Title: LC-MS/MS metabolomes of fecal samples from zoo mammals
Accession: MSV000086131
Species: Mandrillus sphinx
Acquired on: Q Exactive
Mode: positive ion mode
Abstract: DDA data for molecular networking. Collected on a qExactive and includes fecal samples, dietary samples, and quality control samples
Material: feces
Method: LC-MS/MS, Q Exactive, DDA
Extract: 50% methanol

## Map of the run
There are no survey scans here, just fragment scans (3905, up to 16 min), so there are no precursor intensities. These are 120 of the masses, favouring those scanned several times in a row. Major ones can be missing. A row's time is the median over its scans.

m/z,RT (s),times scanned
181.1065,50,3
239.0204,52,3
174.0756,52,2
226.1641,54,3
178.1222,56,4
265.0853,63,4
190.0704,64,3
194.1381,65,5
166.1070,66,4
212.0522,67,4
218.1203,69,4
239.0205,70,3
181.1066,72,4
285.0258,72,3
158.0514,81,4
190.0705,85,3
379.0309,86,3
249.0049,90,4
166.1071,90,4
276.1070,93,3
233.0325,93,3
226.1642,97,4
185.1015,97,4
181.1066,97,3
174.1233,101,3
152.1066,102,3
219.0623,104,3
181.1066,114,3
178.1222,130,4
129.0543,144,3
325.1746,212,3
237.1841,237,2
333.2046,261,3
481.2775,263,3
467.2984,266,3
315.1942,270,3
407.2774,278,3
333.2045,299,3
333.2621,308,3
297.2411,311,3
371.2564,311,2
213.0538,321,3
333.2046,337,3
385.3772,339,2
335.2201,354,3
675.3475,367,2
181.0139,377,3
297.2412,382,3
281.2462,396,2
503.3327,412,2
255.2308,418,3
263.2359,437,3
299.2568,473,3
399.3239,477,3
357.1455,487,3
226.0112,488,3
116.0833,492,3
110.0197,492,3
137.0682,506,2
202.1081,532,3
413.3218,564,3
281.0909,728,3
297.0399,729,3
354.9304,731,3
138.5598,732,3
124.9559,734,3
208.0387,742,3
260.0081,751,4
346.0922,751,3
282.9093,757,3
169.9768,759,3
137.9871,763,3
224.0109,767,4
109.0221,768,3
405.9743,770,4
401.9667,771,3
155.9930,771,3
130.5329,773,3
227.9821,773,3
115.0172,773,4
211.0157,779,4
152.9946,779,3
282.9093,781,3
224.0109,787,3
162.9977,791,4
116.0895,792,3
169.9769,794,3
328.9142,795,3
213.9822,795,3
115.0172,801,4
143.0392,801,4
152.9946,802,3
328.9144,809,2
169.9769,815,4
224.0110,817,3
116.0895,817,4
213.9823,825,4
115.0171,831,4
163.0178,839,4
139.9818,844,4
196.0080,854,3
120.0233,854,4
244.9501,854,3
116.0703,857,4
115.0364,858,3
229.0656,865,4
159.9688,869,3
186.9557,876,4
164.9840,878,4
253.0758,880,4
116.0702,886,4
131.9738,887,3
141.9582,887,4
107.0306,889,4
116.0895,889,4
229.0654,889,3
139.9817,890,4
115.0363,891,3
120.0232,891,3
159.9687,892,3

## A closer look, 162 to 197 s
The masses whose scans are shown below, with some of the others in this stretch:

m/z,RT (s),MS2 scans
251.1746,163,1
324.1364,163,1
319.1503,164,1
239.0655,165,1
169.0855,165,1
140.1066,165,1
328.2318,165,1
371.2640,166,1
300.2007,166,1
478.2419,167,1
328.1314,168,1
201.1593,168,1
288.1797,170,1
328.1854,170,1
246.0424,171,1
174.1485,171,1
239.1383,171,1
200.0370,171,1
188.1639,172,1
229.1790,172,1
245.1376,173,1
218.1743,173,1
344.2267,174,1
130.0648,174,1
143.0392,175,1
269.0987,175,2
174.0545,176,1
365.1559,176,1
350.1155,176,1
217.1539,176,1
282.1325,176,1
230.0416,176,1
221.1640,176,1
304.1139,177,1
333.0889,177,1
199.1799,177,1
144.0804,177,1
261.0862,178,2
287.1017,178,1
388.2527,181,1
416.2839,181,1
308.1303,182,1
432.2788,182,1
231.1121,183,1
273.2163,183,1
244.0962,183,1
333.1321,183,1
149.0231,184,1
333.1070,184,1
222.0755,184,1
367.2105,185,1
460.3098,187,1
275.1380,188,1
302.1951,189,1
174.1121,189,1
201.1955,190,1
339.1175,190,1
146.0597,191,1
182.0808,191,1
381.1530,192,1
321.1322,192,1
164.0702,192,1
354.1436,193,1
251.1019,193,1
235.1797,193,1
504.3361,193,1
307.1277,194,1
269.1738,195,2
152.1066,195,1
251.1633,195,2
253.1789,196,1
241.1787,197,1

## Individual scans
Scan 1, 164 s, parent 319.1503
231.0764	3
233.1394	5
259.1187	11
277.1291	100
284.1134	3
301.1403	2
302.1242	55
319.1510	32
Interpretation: Tentative composition C14H19N6O3+.
Assigned peaks:
  233.1394: C12H17N4O+ (loss of C2H2N2O2)
  259.1187: C13H15N4O2+ (loss of CH4N2O)
  277.1291: C13H17N4O3+ (loss of CH2N2)
  302.1242: C14H16N5O3+ (loss of NH3)
  319.1510: precursor

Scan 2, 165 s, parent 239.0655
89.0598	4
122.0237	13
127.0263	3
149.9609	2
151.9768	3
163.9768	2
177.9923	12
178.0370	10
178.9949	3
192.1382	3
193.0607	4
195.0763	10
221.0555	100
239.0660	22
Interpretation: Formula only (level 4): C10H10N2O5, [M+H]+.
Assigned peaks:
  122.0237: C6H4NO2+
  195.0763: C9H11N2O3+ (loss of CO2)
  221.0555: C10H9N2O4+ (loss of H2O)
  239.0660: precursor

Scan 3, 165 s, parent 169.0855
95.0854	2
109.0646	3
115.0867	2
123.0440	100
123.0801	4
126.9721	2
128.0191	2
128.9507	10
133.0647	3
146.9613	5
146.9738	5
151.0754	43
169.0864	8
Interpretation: Ion formula C9H13O3+; adduct and structure open.
Assigned peaks:
  123.0440: C7H7O2+ (loss of C2H6O)
  123.0801: C8H11O+ (loss of CH2O2)
  151.0754: C9H11O2+ (loss of H2O)
  169.0864: precursor

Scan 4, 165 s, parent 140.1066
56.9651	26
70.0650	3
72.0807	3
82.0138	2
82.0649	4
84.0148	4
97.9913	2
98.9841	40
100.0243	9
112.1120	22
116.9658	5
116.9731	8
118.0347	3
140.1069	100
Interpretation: Tentative composition C8H14NO+.

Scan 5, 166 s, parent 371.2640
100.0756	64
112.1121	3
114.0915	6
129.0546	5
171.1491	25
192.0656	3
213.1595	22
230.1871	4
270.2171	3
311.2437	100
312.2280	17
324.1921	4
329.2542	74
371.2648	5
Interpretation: Best formula C18H34N4O4 as [M+H]+; not identified further.
Assigned peaks:
  100.0756: C5H10NO+
  114.0915: C6H12NO+
  129.0546: C6H9O3+
  171.1491: C9H19N2O+
  213.1595: C11H21N2O2+
  311.2437: C16H31N4O2+ (loss of C2H4O2)
  312.2280: C16H30N3O3+ (loss of C2H5NO)
  329.2542: C16H33N4O3+ (loss of C2H2O)
  371.2648: precursor

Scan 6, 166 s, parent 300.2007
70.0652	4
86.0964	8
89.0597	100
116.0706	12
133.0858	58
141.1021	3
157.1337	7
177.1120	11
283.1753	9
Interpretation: C12H26O7, seen as [M+NH4]+; assigned to Hexaethylene glycol, OCCOCCOCCOCCOCCOCCO.
Possible structures for C12H26O7 [M+NH4]+ (probability):
  Hexaethylene glycol, OCCOCCOCCOCCOCCOCCO, p=0.97
  other, p=0.03
Assigned peaks:
  89.0597: C4H9O2+ (*CCOCCO)
  133.0858: C6H13O3+ (*CCOCCOCCO)
  283.1753: C12H27O7+ (loss of NH3)

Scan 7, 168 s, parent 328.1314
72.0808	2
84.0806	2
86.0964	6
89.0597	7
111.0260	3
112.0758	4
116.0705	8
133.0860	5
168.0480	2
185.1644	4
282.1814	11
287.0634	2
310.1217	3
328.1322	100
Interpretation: Precursor loses H2O to 310.1217. By mass alone: 133.0860 C6H13O3+, 116.0705 C5H10NO2+, 112.0758 C6H10NO+, 89.0597 C4H9O2+, 86.0964 C5H12N+, 84.0806 C5H10N+, 72.0808 C4H10N+. Often a marker: 133.0860 (polyethylene glycol unit), 89.0597 (polyethylene glycol unit), 86.0964 (leucine or isoleucine immonium); isomers are possible.

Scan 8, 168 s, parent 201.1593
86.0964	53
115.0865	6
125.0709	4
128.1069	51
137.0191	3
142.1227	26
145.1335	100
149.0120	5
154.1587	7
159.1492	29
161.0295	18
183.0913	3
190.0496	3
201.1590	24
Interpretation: C10H20N2O2, [M+H]+: CCC(=O)NCCCCCNC(C)=O or an isomer (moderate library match).
Assigned peaks:
  86.0964: C5H12N+
  128.1069: C7H14NO+ (loss of C3H7NO)
  142.1227: C8H16NO+ (loss of C2H5NO)
  145.1335: C7H17N2O+ (loss of C3H4O)
  159.1492: C8H19N2O+ (loss of C2H2O)
  201.1590: precursor

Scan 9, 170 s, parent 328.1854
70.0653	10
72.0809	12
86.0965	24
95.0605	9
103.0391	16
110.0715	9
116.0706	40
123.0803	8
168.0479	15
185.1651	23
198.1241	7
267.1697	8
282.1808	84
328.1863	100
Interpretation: Ion formula C15H26N3O5+; adduct and structure open.
Assigned peaks:
  70.0653: C4H8N+
  72.0809: C4H10N+
  86.0965: C5H12N+
  95.0605: C5H7N2+
  103.0391: C4H7O3+
  110.0715: C5H8N3+
  116.0706: C5H10NO2+
  123.0803: C8H11O+
  185.1651: C10H21N2O+
  198.1241: C9H16N3O2+
  267.1697: C14H23N2O3+ (loss of CH3NO2)
  282.1808: C14H24N3O3+ (loss of CH2O2)
  328.1863: precursor

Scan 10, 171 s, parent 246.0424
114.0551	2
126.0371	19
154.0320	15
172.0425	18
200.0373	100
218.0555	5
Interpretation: Ion C9H12NO5S+, likely [M+H]+ of C9H11NO5S; structure open.
Assigned peaks:
  126.0371: C6H8NS+
  154.0320: C7H8NOS+ (loss of C2H4O4)
  172.0425: C7H10NO2S+ (loss of C2H2O3)
  200.0373: C8H10NO3S+ (loss of CH2O2)

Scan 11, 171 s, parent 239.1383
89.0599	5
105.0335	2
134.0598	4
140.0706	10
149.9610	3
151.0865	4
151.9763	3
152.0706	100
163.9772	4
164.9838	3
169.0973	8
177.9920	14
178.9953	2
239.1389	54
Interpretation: Ion C12H19N2O3+, likely [M+H]+ of C12H18N2O3; structure open.
Possible structures for C12H18N2O3 [M+H]+ (probability):
  CCCC(=O)NCc1c(CO)cnc(C)c1O (in silico), p=0.07
  Cc1ncc(CO)c(CNC(=O)C(C)C)c1O, p=0.05
  other, p=0.88
Assigned peaks:
  134.0598: C8H8NO+
  140.0706: C7H10NO2+ (loss of C5H9NO)
  152.0706: C8H10NO2+ (loss of C4H9NO)
  169.0973: C8H13N2O2+ (loss of C4H6O)
  239.1389: precursor

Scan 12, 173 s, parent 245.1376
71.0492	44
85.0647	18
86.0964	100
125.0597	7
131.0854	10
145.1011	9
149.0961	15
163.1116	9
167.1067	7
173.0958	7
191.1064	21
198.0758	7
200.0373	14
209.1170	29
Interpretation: Precursor loses 2 H2O to 209.1170, 3 H2O to 191.1064. By mass alone: 167.1067 C10H15O2+, 145.1011 C11H13+, 131.0854 C10H11+, 125.0597 C7H9O2+, 86.0964 C5H12N+, 85.0647 C5H9O+, 71.0492 C4H7O+. Often a marker: 86.0964 (leucine or isoleucine immonium); isomers are possible.

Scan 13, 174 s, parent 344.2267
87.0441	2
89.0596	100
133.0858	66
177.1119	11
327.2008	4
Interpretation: C14H30O8, seen as [M+NH4]+; assigned to heptaethylene glycol, OCCOCCOCCOCCOCCOCCOCCO. Class: Organooxygen compounds.
Possible structures for C14H30O8 [M+NH4]+ (probability):
  heptaethylene glycol, OCCOCCOCCOCCOCCOCCOCCO, p=0.96
  other, p=0.04
Assigned peaks:
  89.0596: C4H9O2+ (*CCOCCO)
  133.0858: C6H13O3+ (*CCOCCOCCO)
  177.1119: C8H17O4+ (*CCOCCOCCOCCO)

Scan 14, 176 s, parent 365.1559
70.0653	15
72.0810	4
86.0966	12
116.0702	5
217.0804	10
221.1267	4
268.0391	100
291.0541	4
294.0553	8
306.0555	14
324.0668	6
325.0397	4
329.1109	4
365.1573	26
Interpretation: Comes out with scan 13, and the two masses fit one molecule, C14H30O8, as [M+NH4]+ there and [M+K]+ here. Going by this scan only: By mass alone: 116.0702 C5H10NO2+, 86.0966 C5H12N+, 70.0653 C4H8N+.

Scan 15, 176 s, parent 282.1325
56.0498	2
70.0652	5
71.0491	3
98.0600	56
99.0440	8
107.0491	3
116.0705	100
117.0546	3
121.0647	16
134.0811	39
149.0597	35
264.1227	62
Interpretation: Ion C14H20NO5+, likely [M+H]+ of C14H19NO5; structure open.
Possible structures for C14H19NO5 [M+H]+ (probability):
  CC(O)(CNC(=O)CCc1ccccc1O)CC(=O)O, p=0.17
  O=C(O)CCC(O)CNC(=O)CCc1ccccc1O (in silico), p=0.07
  other, p=0.76
Assigned peaks:
  70.0652: C4H8N+
  98.0600: C5H8NO+
  99.0440: C5H7O2+
  116.0705: C5H10NO2+
  121.0647: C8H9O+
  134.0811: C5H12NO3+
  149.0597: C9H9O2+
  264.1227: C14H18NO4+ (loss of H2O)

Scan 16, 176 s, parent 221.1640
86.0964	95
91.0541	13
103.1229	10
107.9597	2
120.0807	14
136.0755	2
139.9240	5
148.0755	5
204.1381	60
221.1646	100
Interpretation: Ion C13H21N2O+, likely [M+H]+ of C13H20N2O; structure open. Class: Benzene and substituted derivatives.
Possible structures for C13H20N2O [M+H]+ (probability):
  N-(5-aminopentyl)-2-phenylacetamide, NCCCCCNC(=O)Cc1ccccc1 (in silico), p=0.23
  other, p=0.77
Assigned peaks:
  86.0964: C5H12N+
  91.0541: C7H7+
  103.1229: C5H15N2+
  120.0807: C8H10N+
  148.0755: C9H10NO+ (loss of C4H11N)
  204.1381: C13H18NO+ (loss of NH3)
  221.1646: precursor

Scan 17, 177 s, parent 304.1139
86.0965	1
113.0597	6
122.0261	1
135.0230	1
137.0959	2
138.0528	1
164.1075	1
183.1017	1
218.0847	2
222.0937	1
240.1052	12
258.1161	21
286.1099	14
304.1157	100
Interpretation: Elutes with scan 15, and together they fit one molecule, C14H19NO5, as [M+H]+ there and [M+Na]+ here. The ion is then C14H19NNaO5+.

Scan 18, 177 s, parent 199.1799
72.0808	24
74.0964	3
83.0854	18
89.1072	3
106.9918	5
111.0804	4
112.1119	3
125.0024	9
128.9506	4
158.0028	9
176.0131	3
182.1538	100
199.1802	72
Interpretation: Ion formula C11H23N2O+; adduct and structure open.
Assigned peaks:
  72.0808: C4H10N+
  83.0854: C6H11+
  111.0804: C7H11O+ (loss of C4H12N2)
  182.1538: C11H20NO+ (loss of NH3)
  199.1802: precursor

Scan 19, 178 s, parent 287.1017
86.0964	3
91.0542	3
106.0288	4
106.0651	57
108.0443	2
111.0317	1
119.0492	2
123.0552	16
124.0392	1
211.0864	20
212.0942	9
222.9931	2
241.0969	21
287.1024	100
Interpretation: Ion C15H15N2O4+, likely [M+H]+ of C15H14N2O4; structure open.
Possible structures for C15H14N2O4 [M+H]+ (probability):
  O=C(NC(c1ccccc1)C(O)C(=O)O)c1cccnc1 (in silico), p=0.21
  other, p=0.79
Assigned peaks:
  91.0542: C7H7+
  106.0288: C6H4NO+
  106.0651: C7H8N+
  108.0443: C6H6NO+
  123.0552: C6H7N2O+
  211.0864: C13H11N2O+ (loss of C2H4O3)
  212.0942: C13H12N2O+•
  241.0969: C14H13N2O2+ (loss of CH2O2)
  287.1024: precursor

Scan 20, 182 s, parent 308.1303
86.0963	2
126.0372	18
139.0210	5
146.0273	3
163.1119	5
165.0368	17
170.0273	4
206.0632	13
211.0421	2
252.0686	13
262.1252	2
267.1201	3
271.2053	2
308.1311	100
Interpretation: Level 4: C16H21NO3S | [M+H]+.
Assigned peaks:
  86.0963: C5H12N+
  126.0372: C6H8NS+
  139.0210: C7H7OS+
  146.0273: C5H8NO2S+
  163.1119: C11H15O+
  165.0368: C9H9OS+
  170.0273: C7H8NO2S+
  206.0632: C11H12NOS+
  211.0421: C10H11O3S+ (loss of C6H11N)
  252.0686: C12H14NO3S+ (loss of C4H8)
  262.1252: C15H20NOS+ (loss of CH2O2)
  308.1311: precursor

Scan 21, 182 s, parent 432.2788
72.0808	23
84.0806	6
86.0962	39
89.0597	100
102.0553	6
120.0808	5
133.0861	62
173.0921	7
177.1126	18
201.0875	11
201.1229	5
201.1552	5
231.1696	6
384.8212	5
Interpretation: Ion formula C18H42NO10+; adduct and structure open.
Assigned peaks:
  89.0597: C4H9O2+
  133.0861: C6H13O3+
  177.1126: C8H17O4+

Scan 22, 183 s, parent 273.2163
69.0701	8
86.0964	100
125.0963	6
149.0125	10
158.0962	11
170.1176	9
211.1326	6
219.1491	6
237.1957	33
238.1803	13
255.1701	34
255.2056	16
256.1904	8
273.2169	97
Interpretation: Ion C14H29N2O3+, likely [M+H]+ of C14H28N2O3; structure open.
Possible structures for C14H28N2O3 [M+H]+ (probability):
  NCCCCCNC(=O)CCCCCCCC(=O)O (in silico), p=0.20
  other, p=0.80
Assigned peaks:
  69.0701: C5H9+
  86.0964: C5H12N+
  125.0963: C8H13O+
  170.1176: C9H16NO2+
  237.1957: C14H25N2O+ (loss of 2 H2O)
  238.1803: C14H24NO2+ (loss of H2O + NH3)
  256.1904: C14H26NO3+ (loss of NH3)
  273.2169: precursor

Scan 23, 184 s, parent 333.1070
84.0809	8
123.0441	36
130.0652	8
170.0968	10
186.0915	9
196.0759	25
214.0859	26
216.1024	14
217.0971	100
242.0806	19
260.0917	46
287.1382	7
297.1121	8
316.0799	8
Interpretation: Ion C16H17N2O6+, likely [M+H]+ of C16H16N2O6; structure open.
Possible structures for C16H16N2O6 [M+H]+ (probability):
  O=C(O)CCC1(C(=O)O)NC(C(=O)O)Cc2c1[nH]c1ccccc21, p=0.31
  other, p=0.69
Assigned peaks:
  84.0809: C5H10N+
  123.0441: C7H7O2+
  130.0652: C9H8N+
  170.0968: C12H12N+
  186.0915: C12H12NO+
  196.0759: C13H10NO+
  214.0859: C13H12NO2+
  216.1024: C13H14NO2+
  217.0971: C12H13N2O2+
  242.0806: C14H12NO3+ (loss of C2H5NO3)
  260.0917: C14H14NO4+ (loss of C2H3NO2)

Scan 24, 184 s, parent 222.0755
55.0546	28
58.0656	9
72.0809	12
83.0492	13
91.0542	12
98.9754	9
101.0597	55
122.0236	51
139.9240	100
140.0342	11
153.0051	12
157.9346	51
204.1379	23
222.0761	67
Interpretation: Ion formula C11H12NO4+; adduct and structure open. This ion alone may not settle the call.

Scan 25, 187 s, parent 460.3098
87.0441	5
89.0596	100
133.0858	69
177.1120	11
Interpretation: Ion C20H46NO10+, likely [M+NH4]+ of C20H42O10; structure open.
Possible structures for C20H42O10 [M+NH4]+ (probability):
  OCCOCCOCCOCCOCCCCOCCOCCOCCOCCO, p=0.48
  PEG-10EO, CCOCCOCCOCCOCCOCCOCCOCCOCCOCCO, p=0.08
  other, p=0.44
Assigned peaks:
  87.0441: C4H7O2+
  89.0596: C4H9O2+
  133.0858: C6H13O3+
  177.1120: C8H17O4+

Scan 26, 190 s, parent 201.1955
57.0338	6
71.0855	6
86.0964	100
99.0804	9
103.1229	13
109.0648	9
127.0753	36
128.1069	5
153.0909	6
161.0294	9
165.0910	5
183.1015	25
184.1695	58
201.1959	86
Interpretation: Ion C11H25N2O+, likely [M+H]+ of C11H24N2O; structure open.
Possible structures for C11H24N2O [M+H]+ (probability):
  N-(5-aminopentyl)hexanamide, CCCCCC(=O)NCCCCCN (in silico), p=0.06
  N-(5-aminopentyl)-3-methylpentanamide, CCC(C)CC(=O)NCCCCCN, p=0.04
  other, p=0.90
Assigned peaks:
  57.0338: C3H5O+
  71.0855: C5H11+
  86.0964: C5H12N+
  99.0804: C6H11O+
  103.1229: C5H15N2+ (loss of C6H10O)
  109.0648: C7H9O+
  128.1069: C7H14NO+ (loss of C4H11N)
  184.1695: C11H22NO+ (loss of NH3)
  201.1959: precursor

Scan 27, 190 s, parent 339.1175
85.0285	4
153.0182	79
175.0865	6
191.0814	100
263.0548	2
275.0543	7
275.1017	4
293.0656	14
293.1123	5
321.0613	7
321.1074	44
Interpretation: Ion C15H19N2O7+, likely [M+H]+ of C15H18N2O7; structure open.
Possible structures for C15H18N2O7 [M+H]+ (probability):
  Cc1cc2[nH]c(=O)c(=O)n(C(O)C(O)C(O)C(O)C=O)c2cc1C (in silico), p=0.11
  other, p=0.89
Assigned peaks:
  85.0285: C4H5O2+
  153.0182: C7H5O4+
  175.0865: C10H11N2O+
  191.0814: C10H11N2O2+
  275.0543: C14H11O6+
  293.0656: C14H13O7+ (loss of CH6N2)
  293.1123: C14H17N2O5+ (loss of CH2O2)
  321.1074: C15H17N2O6+ (loss of H2O)

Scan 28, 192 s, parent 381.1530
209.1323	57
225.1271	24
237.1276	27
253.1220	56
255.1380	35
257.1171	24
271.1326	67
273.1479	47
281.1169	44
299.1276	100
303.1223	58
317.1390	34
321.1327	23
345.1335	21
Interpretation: Ion C19H25O8+, likely [M+H]+ of C19H24O8; structure open.
Assigned peaks:
  209.1323: C16H17+
  225.1271: C16H17O+
  237.1276: C17H17O+
  253.1220: C17H17O2+
  255.1380: C17H19O2+
  257.1171: C16H17O3+
  271.1326: C17H19O3+
  273.1479: C17H21O3+
  281.1169: C18H17O3+
  299.1276: C18H19O4+
  303.1223: C17H19O5+ (loss of C2H6O3)
  317.1390: C18H21O5+ (loss of CH2O2 + H2O)
  321.1327: C17H21O6+ (loss of C2H4O2)
  345.1335: C19H21O6+ (loss of 2 H2O)

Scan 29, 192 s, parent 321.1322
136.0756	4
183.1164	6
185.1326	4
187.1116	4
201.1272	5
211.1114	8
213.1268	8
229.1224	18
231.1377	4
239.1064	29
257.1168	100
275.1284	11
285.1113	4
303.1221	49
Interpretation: Ion formula C17H21O6+; adduct and structure open.
Assigned peaks:
  183.1164: C14H15+
  201.1272: C14H17O+
  211.1114: C15H15O+
  213.1268: C15H17O+
  229.1224: C15H17O2+ (loss of C2H4O4)
  231.1377: C15H19O2+ (loss of C2H2O4)
  239.1064: C16H15O2+
  257.1168: C16H17O3+ (loss of CH2O2 + H2O)
  275.1284: C16H19O4+ (loss of CH2O2)
  303.1221: C17H19O5+ (loss of H2O)

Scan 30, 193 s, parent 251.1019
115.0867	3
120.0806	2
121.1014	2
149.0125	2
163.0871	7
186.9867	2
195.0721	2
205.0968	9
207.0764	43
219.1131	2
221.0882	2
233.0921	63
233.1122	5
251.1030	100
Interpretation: Ion formula C12H15N2O4+; adduct and structure open.
Assigned peaks:
  115.0867: C5H11N2O+
  163.0871: C9H11N2O+ (loss of C3H4O3)
  205.0968: C11H13N2O2+ (loss of CH2O2)
  207.0764: C10H11N2O3+ (loss of C2H4O)
  233.0921: C12H13N2O3+ (loss of H2O)
  251.1030: precursor

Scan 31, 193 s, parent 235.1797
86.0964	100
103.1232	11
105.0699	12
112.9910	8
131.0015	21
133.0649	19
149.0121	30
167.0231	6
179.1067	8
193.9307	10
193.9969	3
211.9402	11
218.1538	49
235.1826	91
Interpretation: Precursor loses NH3 to 218.1538. By mass alone: 105.0699 C8H9+, 103.1232 C5H15N2+, 86.0964 C5H12N+. Often a marker: 86.0964 (leucine or isoleucine immonium); isomers are possible.

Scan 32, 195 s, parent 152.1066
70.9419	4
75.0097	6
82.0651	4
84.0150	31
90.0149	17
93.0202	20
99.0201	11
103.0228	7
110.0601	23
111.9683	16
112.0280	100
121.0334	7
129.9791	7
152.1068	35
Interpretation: Tentative composition C9H14NO+. This ion alone may not settle the call. Much of the strong signal is not assigned to this ion.

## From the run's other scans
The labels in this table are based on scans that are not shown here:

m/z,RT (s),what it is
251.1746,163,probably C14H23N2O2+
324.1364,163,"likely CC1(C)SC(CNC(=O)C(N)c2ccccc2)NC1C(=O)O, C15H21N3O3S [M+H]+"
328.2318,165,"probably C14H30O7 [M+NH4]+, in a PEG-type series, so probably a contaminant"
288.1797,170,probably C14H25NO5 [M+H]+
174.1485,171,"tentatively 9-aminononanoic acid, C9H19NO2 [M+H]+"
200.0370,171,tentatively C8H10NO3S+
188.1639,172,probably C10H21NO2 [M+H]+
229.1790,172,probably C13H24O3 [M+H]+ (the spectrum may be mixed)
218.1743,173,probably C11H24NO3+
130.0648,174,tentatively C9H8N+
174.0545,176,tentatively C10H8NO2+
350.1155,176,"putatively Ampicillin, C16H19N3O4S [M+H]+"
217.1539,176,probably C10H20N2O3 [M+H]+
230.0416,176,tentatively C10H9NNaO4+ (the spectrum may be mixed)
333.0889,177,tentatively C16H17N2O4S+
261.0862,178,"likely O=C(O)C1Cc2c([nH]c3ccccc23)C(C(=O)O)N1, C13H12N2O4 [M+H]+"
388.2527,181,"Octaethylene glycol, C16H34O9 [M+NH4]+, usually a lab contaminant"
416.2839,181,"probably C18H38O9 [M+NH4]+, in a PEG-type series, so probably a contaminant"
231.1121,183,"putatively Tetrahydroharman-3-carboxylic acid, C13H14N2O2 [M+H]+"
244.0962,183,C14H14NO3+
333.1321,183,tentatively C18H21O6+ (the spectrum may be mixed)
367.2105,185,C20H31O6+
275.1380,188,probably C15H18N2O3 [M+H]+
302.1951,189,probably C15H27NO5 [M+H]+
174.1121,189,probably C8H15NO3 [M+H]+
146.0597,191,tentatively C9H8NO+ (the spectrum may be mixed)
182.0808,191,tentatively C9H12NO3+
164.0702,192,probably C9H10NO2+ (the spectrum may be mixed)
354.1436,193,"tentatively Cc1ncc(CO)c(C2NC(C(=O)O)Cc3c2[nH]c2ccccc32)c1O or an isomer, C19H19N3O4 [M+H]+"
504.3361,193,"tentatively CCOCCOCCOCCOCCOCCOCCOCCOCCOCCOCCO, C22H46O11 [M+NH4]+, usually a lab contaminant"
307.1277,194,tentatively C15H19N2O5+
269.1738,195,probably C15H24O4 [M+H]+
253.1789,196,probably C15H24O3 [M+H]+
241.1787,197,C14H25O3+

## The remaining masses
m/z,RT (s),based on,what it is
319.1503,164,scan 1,tentatively C14H19N6O3+
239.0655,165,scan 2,probably C10H10N2O5 [M+H]+
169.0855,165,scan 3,C9H13O3+
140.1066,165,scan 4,tentatively C8H14NO+
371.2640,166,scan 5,probably C18H34N4O4 [M+H]+
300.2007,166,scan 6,"Hexaethylene glycol, C12H26O7 [M+NH4]+, usually a lab contaminant"
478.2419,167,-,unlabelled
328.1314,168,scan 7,unlabelled
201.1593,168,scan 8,"tentatively CCC(=O)NCCCCCNC(C)=O or an isomer, C10H20N2O2 [M+H]+"
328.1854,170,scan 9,C15H26N3O5+
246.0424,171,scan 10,probably C9H11NO5S [M+H]+
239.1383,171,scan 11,probably C12H18N2O3 [M+H]+
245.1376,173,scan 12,unlabelled
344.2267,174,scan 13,"heptaethylene glycol, C14H30O8 [M+NH4]+, usually a lab contaminant"
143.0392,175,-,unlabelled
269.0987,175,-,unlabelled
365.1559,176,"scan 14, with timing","probably [M+K]+ of the molecule that gives 344.2267 (heptaethylene glycol), usually a lab contaminant"
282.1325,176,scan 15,probably C14H19NO5 [M+H]+
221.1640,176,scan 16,probably C13H20N2O [M+H]+
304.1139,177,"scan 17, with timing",probably [M+Na]+ of the molecule that gives 282.1325 (C14H19NO5)
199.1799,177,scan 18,C11H23N2O+
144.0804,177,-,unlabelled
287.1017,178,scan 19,probably C15H14N2O4 [M+H]+
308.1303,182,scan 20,probably C16H21NO3S [M+H]+
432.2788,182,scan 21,C18H42NO10+
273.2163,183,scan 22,probably C14H28N2O3 [M+H]+
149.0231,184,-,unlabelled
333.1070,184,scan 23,probably C16H16N2O6 [M+H]+
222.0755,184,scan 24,probably C11H12NO4+
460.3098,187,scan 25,"probably C20H42O10 [M+NH4]+, in a PEG-type series, so probably a contaminant"
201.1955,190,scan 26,probably C11H24N2O [M+H]+
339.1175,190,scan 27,probably C15H18N2O7 [M+H]+
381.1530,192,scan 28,probably C19H24O8 [M+H]+
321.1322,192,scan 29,C17H21O6+
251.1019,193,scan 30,C12H15N2O4+
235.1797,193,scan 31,unlabelled
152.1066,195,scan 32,tentatively C9H14NO+ (the spectrum may be mixed)
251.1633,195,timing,probably [M+H-H2O]+ of the molecule that gives 269.1738 (C15H24O4)

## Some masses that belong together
- At 174 s, 2 masses probably come from one molecule, heptaethylene glycol (C14H30O8), usually a lab contaminant: 344.2267 [M+NH4]+ and 365.1559 [M+K]+.
- At 176 s, 2 masses probably come from one molecule, C14H19NO5: 282.1325 [M+H]+ and 304.1139 [M+Na]+.
- At 195 s, 2 masses probably come from one molecule, C15H24O4: 269.1738 [M+H]+ and 251.1633 [M+H-H2O]+.